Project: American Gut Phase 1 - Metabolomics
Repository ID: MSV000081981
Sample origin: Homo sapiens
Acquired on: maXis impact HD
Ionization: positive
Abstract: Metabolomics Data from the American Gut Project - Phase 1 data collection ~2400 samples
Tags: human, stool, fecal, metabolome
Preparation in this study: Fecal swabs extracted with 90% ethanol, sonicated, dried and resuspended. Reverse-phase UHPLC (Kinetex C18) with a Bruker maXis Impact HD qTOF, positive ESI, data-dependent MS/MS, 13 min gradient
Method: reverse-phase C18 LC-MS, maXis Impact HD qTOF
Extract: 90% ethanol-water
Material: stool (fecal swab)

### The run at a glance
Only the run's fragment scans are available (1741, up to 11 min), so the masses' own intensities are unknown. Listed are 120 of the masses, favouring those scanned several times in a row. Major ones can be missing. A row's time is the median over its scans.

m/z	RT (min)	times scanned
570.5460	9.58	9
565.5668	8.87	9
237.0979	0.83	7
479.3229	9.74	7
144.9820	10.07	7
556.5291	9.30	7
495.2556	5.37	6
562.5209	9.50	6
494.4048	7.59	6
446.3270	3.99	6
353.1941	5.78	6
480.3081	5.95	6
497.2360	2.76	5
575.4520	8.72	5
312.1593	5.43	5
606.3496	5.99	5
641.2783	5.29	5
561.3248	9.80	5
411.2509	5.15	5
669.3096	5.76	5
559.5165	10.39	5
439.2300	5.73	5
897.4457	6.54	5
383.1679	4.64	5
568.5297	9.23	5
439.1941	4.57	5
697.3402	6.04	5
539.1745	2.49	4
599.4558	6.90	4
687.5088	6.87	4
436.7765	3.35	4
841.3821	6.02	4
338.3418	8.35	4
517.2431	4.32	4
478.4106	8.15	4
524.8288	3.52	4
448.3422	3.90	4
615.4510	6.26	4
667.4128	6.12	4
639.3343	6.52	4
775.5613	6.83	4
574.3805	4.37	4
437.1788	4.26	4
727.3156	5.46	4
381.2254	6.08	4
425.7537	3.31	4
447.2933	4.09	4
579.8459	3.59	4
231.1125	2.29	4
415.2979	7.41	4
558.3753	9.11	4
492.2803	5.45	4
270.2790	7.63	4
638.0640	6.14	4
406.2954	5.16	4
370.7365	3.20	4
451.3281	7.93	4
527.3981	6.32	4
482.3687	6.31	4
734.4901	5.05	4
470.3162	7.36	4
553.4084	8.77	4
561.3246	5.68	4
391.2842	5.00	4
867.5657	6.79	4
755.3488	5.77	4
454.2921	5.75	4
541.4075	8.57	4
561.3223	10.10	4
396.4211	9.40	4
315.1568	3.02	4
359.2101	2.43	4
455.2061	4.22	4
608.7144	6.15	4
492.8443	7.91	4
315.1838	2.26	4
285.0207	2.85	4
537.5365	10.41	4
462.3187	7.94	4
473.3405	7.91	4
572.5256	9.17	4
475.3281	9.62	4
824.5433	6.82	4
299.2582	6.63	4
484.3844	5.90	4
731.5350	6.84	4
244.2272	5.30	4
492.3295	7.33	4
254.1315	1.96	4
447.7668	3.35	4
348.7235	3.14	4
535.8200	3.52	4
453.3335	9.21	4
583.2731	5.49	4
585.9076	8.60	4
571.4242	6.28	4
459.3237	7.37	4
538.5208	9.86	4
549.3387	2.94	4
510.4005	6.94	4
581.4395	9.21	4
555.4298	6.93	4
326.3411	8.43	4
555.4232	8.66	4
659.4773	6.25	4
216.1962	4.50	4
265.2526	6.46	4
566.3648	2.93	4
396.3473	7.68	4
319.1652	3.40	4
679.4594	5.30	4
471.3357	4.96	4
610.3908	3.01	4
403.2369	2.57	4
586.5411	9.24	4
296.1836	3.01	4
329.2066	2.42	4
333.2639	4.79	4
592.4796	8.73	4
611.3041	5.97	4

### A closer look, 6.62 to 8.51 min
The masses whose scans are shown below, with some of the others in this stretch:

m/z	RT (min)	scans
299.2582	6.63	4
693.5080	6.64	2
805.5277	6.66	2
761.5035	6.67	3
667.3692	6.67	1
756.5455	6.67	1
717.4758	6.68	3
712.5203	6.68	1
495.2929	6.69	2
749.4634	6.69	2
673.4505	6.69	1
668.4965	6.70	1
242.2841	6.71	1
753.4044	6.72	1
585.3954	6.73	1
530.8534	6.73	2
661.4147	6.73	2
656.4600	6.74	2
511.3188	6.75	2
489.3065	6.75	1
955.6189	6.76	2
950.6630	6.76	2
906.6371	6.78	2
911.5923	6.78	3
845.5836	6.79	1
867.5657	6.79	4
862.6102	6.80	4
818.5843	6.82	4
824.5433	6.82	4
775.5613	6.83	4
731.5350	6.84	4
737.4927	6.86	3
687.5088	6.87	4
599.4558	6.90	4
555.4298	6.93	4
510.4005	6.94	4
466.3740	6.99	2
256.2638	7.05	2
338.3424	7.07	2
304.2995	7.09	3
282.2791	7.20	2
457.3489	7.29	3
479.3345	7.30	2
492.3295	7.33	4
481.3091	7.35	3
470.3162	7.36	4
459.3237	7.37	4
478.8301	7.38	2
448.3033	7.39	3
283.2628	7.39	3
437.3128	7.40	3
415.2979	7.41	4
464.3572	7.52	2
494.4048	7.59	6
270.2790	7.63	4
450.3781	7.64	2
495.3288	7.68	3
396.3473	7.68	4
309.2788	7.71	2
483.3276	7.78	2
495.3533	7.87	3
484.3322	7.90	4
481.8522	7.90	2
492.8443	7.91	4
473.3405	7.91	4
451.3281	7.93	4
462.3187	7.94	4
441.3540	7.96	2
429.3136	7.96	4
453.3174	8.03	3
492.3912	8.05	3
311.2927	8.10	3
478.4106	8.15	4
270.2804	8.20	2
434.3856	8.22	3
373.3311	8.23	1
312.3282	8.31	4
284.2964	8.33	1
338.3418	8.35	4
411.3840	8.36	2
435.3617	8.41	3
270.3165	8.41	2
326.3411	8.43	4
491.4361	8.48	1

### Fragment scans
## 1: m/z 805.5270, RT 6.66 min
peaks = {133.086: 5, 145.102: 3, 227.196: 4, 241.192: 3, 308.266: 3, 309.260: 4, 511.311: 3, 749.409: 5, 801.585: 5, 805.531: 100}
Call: Small ions: 145.102 C11H13+, 133.086 C6H13O3+.

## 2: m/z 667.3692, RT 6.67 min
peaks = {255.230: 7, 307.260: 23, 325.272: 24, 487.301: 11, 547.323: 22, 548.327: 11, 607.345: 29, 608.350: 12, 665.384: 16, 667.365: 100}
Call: Neutral losses: C2H4O2 to 607.345.

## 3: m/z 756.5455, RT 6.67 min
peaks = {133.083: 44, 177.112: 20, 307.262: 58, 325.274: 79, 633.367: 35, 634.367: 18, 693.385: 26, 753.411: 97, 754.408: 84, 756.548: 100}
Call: Likely formula C38H74O13 ([M+NH4]+, ion C38H78NO13+). Much of the strong signal is not assigned to this ion.

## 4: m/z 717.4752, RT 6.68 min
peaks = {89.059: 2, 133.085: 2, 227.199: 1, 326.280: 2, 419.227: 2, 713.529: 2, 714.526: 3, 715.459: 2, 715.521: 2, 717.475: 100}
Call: Best ion formula, uncertain: C38H69O12+. This scan alone may not settle the call.

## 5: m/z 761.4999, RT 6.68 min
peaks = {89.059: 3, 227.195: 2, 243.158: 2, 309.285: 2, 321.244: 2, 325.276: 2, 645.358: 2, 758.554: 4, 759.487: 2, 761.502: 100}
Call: Appears at about the same time as scan 3, and together they fit one molecule, C38H74O13, as [M+NH4]+ there and [M+Na]+ here. Going by this scan only: Best ion formula, uncertain: C40H73O13+. This scan alone may not settle the call.

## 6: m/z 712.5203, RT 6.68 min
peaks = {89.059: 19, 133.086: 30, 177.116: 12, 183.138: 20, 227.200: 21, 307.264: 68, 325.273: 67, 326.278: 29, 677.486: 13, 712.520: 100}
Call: Likely formula C36H70O12 ([M+NH4]+, ion C36H74NO12+).
Peak formulas, by exact mass: 89.059 C4H9O2+ | 133.086 C6H13O3+ | 183.138 C11H19O2+ | 227.200 C14H27O2+ | 307.264 C20H35O2+ | 325.273 C20H37O3+ | 677.486 C36H69O11+ | 712.520 C36H74NO12+ (precursor)
Structure candidates for C36H70O12 [M+NH4]+, most likely first: CCCCCCC(O)CC=CCCCCCCCC(=O)OCCOCCOCCOCCOCCOCCOCCOCCOCCO (in silico) (0.16) | other (0.84)

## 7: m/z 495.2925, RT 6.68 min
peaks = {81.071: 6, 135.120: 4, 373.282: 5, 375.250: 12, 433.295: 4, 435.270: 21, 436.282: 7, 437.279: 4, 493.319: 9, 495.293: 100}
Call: Best ion formula, uncertain: C25H44NaO8+.
Peak formulas, by exact mass: 81.071 C6H9+ | 435.270 C23H40NaO6+ | 436.282 C25H40O6+• | 495.293 C25H44NaO8+ (precursor)

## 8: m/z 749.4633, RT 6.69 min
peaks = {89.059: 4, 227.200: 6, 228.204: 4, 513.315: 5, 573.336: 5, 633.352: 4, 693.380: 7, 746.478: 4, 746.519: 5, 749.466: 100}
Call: Composition C36H70NaO14+; not identified further. This ion alone may not settle the call.

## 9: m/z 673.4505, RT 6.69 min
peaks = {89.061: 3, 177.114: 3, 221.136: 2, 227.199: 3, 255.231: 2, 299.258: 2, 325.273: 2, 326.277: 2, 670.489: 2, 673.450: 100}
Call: Best ion formula, uncertain: C36H65O11+. This scan alone may not settle the call.

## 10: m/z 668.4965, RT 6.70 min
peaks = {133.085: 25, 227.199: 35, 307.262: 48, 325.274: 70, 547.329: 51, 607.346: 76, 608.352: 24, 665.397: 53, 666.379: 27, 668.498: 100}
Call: Best ion formula, uncertain: C34H70NO11+. The call may need more than this one scan.

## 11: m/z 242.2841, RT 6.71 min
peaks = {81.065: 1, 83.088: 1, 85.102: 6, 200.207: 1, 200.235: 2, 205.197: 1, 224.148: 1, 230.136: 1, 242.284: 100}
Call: Composition C16H36N+; not identified further.

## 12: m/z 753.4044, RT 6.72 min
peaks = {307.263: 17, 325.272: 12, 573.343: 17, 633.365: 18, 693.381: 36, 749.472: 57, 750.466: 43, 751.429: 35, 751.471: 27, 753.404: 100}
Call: Neutral losses: C2H4O2 to 693.381, C6H12O6 to 573.343.

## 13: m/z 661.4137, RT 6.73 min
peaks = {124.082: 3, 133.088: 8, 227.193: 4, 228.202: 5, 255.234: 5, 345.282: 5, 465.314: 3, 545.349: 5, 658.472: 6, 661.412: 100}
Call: Best ion formula, uncertain: C34H61O12+. This scan alone may not settle the call.

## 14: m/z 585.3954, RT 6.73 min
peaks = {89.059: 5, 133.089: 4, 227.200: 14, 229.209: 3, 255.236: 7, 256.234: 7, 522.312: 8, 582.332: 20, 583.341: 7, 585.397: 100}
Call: Best ion formula, uncertain: C32H57O9+. This scan alone may not settle the call.

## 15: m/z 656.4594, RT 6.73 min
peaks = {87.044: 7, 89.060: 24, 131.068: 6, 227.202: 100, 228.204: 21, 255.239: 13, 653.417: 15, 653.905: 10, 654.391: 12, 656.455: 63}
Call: Composition C32H66NO12+; not identified further. This scan alone may not settle the call.

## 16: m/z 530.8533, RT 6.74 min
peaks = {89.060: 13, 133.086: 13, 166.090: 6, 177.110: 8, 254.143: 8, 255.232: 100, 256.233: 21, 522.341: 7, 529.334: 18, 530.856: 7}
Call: Small ions: 133.086 C6H13O3+, 89.060 C4H9O2+.

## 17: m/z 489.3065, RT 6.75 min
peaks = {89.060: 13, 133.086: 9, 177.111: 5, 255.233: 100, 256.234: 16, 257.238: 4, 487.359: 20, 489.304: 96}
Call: Best ion formula, uncertain: C25H45O9+. The call may need more than this one scan.
Peak formulas, by exact mass: 89.060 C4H9O2+ | 133.086 C6H13O3+ | 177.111 C8H17O4+ | 255.233 C16H31O2+ | 489.304 C25H45O9+ (precursor)

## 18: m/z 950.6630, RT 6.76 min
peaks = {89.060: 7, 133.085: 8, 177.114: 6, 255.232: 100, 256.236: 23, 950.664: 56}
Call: [M+NH4]+ of C46H92O18; probably CCCCCCCCCCCCCC(=O)OCCOCCOCCOCCOCCOCCOCCOCCOCCOCCOCCOCCOCCOCCOCCOCCO or a near isomer. Class: Fatty Acyls.
Peak formulas, by exact mass: 89.060 C4H9O2+ | 133.085 C6H13O3+ | 255.232 C16H31O2+ | 950.664 C46H96NO18+ (precursor)

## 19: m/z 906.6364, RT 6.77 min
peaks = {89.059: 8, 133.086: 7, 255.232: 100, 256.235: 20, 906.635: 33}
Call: [M+NH4]+ of C44H88O17; probably CCCCCCCCCCCCCC(=O)OCCOCCOCCOCCOCCOCCOCCOCCOCCOCCOCCOCCOCCOCCOCCO or a near isomer. Class: Fatty Acyls.
Peak formulas, by exact mass: 89.059 C4H9O2+ | 133.086 C6H13O3+ | 255.232 C16H31O2+ | 906.635 C44H92NO17+ (precursor)

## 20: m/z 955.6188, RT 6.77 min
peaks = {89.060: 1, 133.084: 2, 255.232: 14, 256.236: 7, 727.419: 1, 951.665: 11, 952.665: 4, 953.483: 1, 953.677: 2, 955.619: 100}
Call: Elutes with scan 18, and together they fit one molecule, C46H92O18, as [M+NH4]+ there and [M+Na]+ here. The ion is then C46H92NaO18+.

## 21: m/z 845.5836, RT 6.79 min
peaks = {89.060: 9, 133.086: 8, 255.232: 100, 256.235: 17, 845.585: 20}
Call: Tentatively CCCCCCCCCCCCCC(=O)OCCOCCOCCOCCOCCOCCOCCOCCOCCOCCOCCOCCOCCOCCO or a related isomer (C42H84O16, [M+H]+).
Peak formulas, by exact mass: 89.060 C4H9O2+ | 133.086 C6H13O3+ | 255.232 C16H31O2+ | 845.585 C42H85O16+ (precursor)

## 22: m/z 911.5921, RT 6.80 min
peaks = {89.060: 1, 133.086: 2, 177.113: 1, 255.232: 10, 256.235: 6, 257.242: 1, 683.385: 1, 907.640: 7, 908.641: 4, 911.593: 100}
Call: Comes out with scan 19, and the two masses fit one molecule, C44H88O17, as [M+NH4]+ there and [M+Na]+ here. [M+Na]+ of C44H88O17; probably CCCCCCCCCCCCCC(=O)OCCOCCOCCOCCOCCOCCOCCOCCOCCOCCOCCOCCOCCOCCOCCO or a near isomer.

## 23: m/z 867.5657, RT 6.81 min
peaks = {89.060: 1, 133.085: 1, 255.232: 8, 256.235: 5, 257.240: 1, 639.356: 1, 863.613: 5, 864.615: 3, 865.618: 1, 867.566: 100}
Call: Elutes with scan 21, and together they fit one molecule, C42H84O16, as [M+H]+ there and [M+Na]+ here. So this ion is probably C42H84NaO16+.

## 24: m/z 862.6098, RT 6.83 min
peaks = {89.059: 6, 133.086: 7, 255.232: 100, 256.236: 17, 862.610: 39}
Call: Comes out with scan 21, and the two masses fit one molecule, C42H84O16, as [M+H]+ there and [M+NH4]+ here. [M+NH4]+ of C42H84O16; probably CCCCCCCCCCCCCC(=O)OCCOCCOCCOCCOCCOCCOCCOCCOCCOCCOCCOCCOCCOCCO or a near isomer. Class: Fatty Acyls.
Peak formulas, by exact mass: 89.059 C4H9O2+ | 133.086 C6H13O3+ | 255.232 C16H31O2+ | 862.610 C42H88NO16+ (precursor)

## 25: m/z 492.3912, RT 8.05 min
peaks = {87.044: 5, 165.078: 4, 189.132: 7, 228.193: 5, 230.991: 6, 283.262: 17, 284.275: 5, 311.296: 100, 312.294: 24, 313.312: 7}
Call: Tentatively 2-[2-[2-(2-octadecanoyloxyethoxy)ethoxy]ethoxy]acetic acid, CCCCCCCCCCCCCCCCCC(=O)OCCOCCOCCOCC(=O)O or a related isomer (C26H50O7, [M+NH4]+).
Peak formulas, by exact mass: 87.044 C4H7O2+ | 283.262 C18H35O2+ | 311.296 C20H39O2+

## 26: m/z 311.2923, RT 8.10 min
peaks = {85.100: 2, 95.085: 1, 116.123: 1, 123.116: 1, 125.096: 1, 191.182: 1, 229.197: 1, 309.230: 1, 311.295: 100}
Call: Best ion formula, uncertain: C20H39O2+. This scan alone may not settle the call.
Peak formulas, by exact mass: 85.100 C6H13+ | 95.085 C7H11+ | 123.116 C9H15+ | 125.096 C8H13O+ | 311.295 C20H39O2+ (precursor)
Structure candidates, most likely first: oleyl acetate, CCCCCCCCC=CCCCCCCCCOC(C)=O as [M+H]+ (0.22) | Glycol stearate, CCCCCCCCCCCCCCCCCC(=O)OCCO as [M+H-H2O]+ (0.11) | Vaccenyl acetate, CCCCCCC=CCCCCCCCCCCOC(C)=O as [M+H]+ (0.05) | other (0.62)

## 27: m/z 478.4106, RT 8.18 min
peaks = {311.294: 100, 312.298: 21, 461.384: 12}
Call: Composition C26H56NO6+; not identified further. Much of the strong signal is not assigned to this ion.

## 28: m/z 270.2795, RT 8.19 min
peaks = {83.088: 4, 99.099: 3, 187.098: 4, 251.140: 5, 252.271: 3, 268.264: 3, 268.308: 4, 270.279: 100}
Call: Best ion formula, uncertain: C17H36NO+.

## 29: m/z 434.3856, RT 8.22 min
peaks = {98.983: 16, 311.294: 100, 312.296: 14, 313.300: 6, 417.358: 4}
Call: Composition C24H52NO5+; not identified further. Much of the strong signal is not assigned to this ion.

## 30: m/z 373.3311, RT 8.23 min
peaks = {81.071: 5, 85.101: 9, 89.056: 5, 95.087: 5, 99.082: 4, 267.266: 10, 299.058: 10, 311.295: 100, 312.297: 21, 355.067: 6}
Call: Likely formula C22H44O4 ([M+H]+, ion C22H45O4+). This scan alone may not settle the call.
Peak formulas, by exact mass: 81.071 C6H9+ | 85.101 C6H13+ | 311.295 C20H39O2+
Structure candidates for C22H44O4 [M+H]+, most likely first: 2-(2-hydroxyethoxy)ethyl octadecanoate, CCCCCCCCCCCCCCCCCC(=O)OCCOCCO (0.35) | 2-(2-hydroxyethoxy)ethyl 16-methylheptadecanoate, CC(C)CCCCCCCCCCCCCCC(=O)OCCOCCO (0.15) | 2-(2-hydroxyethoxy)ethyl 2-octyldecanoate, CCCCCCCCC(CCCCCCCC)C(=O)OCCOCCO (0.06) | other (0.44)

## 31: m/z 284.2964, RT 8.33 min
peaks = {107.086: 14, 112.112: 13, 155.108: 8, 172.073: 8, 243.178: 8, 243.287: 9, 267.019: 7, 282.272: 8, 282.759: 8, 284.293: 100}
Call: Best ion formula, uncertain: C18H38NO+. This scan alone may not settle the call.

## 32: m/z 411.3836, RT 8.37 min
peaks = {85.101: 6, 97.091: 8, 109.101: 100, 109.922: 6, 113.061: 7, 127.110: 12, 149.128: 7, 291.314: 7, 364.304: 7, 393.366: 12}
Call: Best ion formula, uncertain: C26H51O3+.
Peak formulas, by exact mass: 85.101 C6H13+ | 109.101 C8H13+
Structure candidates for C26H50O3 [M+H]+, most likely first: 4-(oxolan-2-yl)butan-2-yl octadecanoate, CCCCCCCCCCCCCCCCCC(=O)OC(C)CCC1CCCO1 (0.14) | 6-(oxiran-2-yl)hexyl octadecanoate, CCCCCCCCCCCCCCCCCC(=O)OCCCCCCC1CO1 (0.03) | other (0.83)

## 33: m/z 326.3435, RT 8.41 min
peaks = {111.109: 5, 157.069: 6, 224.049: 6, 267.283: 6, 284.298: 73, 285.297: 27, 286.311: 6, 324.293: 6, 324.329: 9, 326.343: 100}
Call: Composition C21H44NO+; not identified further. This scan alone may not settle the call.

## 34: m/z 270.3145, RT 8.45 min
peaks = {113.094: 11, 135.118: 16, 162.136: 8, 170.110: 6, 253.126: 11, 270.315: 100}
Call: Best ion formula, uncertain: C18H40N+.

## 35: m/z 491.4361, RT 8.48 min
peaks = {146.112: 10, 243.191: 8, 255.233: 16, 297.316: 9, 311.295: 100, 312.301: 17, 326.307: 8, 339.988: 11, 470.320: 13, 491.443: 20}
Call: No annotation.

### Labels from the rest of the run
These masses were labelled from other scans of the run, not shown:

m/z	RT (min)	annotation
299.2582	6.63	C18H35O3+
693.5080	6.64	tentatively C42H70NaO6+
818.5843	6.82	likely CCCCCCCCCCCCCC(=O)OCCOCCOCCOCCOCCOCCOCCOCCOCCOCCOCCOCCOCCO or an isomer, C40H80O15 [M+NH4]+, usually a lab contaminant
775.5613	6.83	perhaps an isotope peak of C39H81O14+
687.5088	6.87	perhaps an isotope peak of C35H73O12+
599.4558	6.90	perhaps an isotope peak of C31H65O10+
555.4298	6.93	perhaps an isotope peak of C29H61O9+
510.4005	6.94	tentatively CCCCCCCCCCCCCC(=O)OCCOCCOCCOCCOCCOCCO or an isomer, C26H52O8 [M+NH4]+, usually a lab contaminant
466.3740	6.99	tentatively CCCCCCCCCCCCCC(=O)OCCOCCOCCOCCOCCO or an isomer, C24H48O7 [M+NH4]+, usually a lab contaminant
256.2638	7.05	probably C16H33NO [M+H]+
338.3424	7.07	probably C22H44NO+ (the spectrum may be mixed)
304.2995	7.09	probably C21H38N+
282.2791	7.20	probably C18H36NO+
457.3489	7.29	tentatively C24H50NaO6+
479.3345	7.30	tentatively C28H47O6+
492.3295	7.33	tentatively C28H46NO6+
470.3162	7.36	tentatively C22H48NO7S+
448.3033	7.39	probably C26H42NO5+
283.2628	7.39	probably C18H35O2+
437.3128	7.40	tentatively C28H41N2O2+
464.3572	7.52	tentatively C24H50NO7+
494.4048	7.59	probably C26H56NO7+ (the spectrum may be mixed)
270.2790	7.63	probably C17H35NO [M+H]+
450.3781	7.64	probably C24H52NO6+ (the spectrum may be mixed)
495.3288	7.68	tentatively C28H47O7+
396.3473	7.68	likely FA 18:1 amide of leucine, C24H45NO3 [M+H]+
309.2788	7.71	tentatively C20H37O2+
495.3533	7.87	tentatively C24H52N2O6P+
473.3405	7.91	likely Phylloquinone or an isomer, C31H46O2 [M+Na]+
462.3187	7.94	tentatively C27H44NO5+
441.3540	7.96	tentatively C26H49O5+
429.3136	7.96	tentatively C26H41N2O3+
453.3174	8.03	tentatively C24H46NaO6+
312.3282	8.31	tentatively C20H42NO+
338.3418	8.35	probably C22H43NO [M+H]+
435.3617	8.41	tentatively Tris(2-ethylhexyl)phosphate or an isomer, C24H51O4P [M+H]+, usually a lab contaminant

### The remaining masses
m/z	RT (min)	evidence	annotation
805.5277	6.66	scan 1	no label
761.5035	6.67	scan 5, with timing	tentatively C40H73O13+, though it may just be [M+Na]+ of the molecule that gives 756.5455 (C38H74O13)
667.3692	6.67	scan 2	no label
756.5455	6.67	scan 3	probably C38H74O13 [M+NH4]+ (the spectrum may be mixed)
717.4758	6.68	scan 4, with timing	tentatively C38H69O12+, though it may just be [M+Na]+ of the molecule that gives 712.5203 (C36H70O12)
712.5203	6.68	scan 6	probably C36H70O12 [M+NH4]+
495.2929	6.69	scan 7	tentatively C25H44NaO8+
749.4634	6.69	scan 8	probably C36H70NaO14+
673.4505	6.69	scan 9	tentatively C36H65O11+
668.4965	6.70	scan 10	tentatively C34H70NO11+
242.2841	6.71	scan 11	probably C16H36N+
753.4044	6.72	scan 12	no label
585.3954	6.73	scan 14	tentatively C32H57O9+
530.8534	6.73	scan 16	no label
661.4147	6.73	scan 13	tentatively C34H61O12+
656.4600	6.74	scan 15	probably C32H66NO12+
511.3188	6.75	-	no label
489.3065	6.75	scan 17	tentatively C25H45O9+
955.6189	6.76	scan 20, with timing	probably [M+Na]+ of the molecule that gives 950.6630 (C46H92O18), usually a lab contaminant
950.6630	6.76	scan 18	likely CCCCCCCCCCCCCC(=O)OCCOCCOCCOCCOCCOCCOCCOCCOCCOCCOCCOCCOCCOCCOCCOCCO or an isomer, C46H92O18 [M+NH4]+, usually a lab contaminant
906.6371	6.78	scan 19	likely CCCCCCCCCCCCCC(=O)OCCOCCOCCOCCOCCOCCOCCOCCOCCOCCOCCOCCOCCOCCOCCO or an isomer, C44H88O17 [M+NH4]+, usually a lab contaminant
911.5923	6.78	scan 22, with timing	probably [M+Na]+ of the molecule that gives 906.6371 (C44H88O17), usually a lab contaminant
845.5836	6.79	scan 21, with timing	probably [M+H]+ of the molecule that gives 862.6102 (C42H84O16), usually a lab contaminant
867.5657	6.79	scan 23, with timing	probably [M+Na]+ of the molecule that gives 862.6102 (C42H84O16), usually a lab contaminant
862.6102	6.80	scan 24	likely CCCCCCCCCCCCCC(=O)OCCOCCOCCOCCOCCOCCOCCOCCOCCOCCOCCOCCOCCOCCO or an isomer, C42H84O16 [M+NH4]+, usually a lab contaminant
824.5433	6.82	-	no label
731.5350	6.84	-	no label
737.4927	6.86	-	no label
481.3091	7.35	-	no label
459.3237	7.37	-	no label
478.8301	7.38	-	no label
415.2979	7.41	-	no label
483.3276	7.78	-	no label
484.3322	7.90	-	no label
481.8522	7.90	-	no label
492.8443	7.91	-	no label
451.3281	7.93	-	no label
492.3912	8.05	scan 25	tentatively 2-[2-[2-(2-octadecanoyloxyethoxy)ethoxy]ethoxy]acetic acid or an isomer, C26H50O7 [M+NH4]+, usually a lab contaminant
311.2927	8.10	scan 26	tentatively C20H39O2+
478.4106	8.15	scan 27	probably C26H56NO6+ (the spectrum may be mixed)
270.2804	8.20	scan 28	tentatively C17H36NO+
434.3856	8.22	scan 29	probably C24H52NO5+ (the spectrum may be mixed)
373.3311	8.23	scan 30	probably C22H44O4 [M+H]+
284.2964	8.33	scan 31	tentatively C18H38NO+
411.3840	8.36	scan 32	tentatively C26H51O3+
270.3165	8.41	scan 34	tentatively C18H40N+
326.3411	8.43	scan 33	probably C21H44NO+
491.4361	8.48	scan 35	no label

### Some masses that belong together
- At 6.76 min, 2 masses probably come from one molecule, likely CCCCCCCCCCCCCC(=O)OCCOCCOCCOCCOCCOCCOCCOCCOCCOCCOCCOCCOCCOCCOCCOCCO or an isomer (C46H92O18), usually a lab contaminant: 950.6630 [M+NH4]+ and 955.6189 [M+Na]+.
- At 6.78 min, 2 masses probably come from one molecule, likely CCCCCCCCCCCCCC(=O)OCCOCCOCCOCCOCCOCCOCCOCCOCCOCCOCCOCCOCCOCCOCCO or an isomer (C44H88O17), usually a lab contaminant: 906.6371 [M+NH4]+ and 911.5923 [M+Na]+.
- At 6.80 min, 3 masses probably come from one molecule, likely CCCCCCCCCCCCCC(=O)OCCOCCOCCOCCOCCOCCOCCOCCOCCOCCOCCOCCOCCOCCO or an isomer (C42H84O16), usually a lab contaminant: 862.6102 [M+NH4]+, 845.5836 [M+H]+ and 867.5657 [M+Na]+.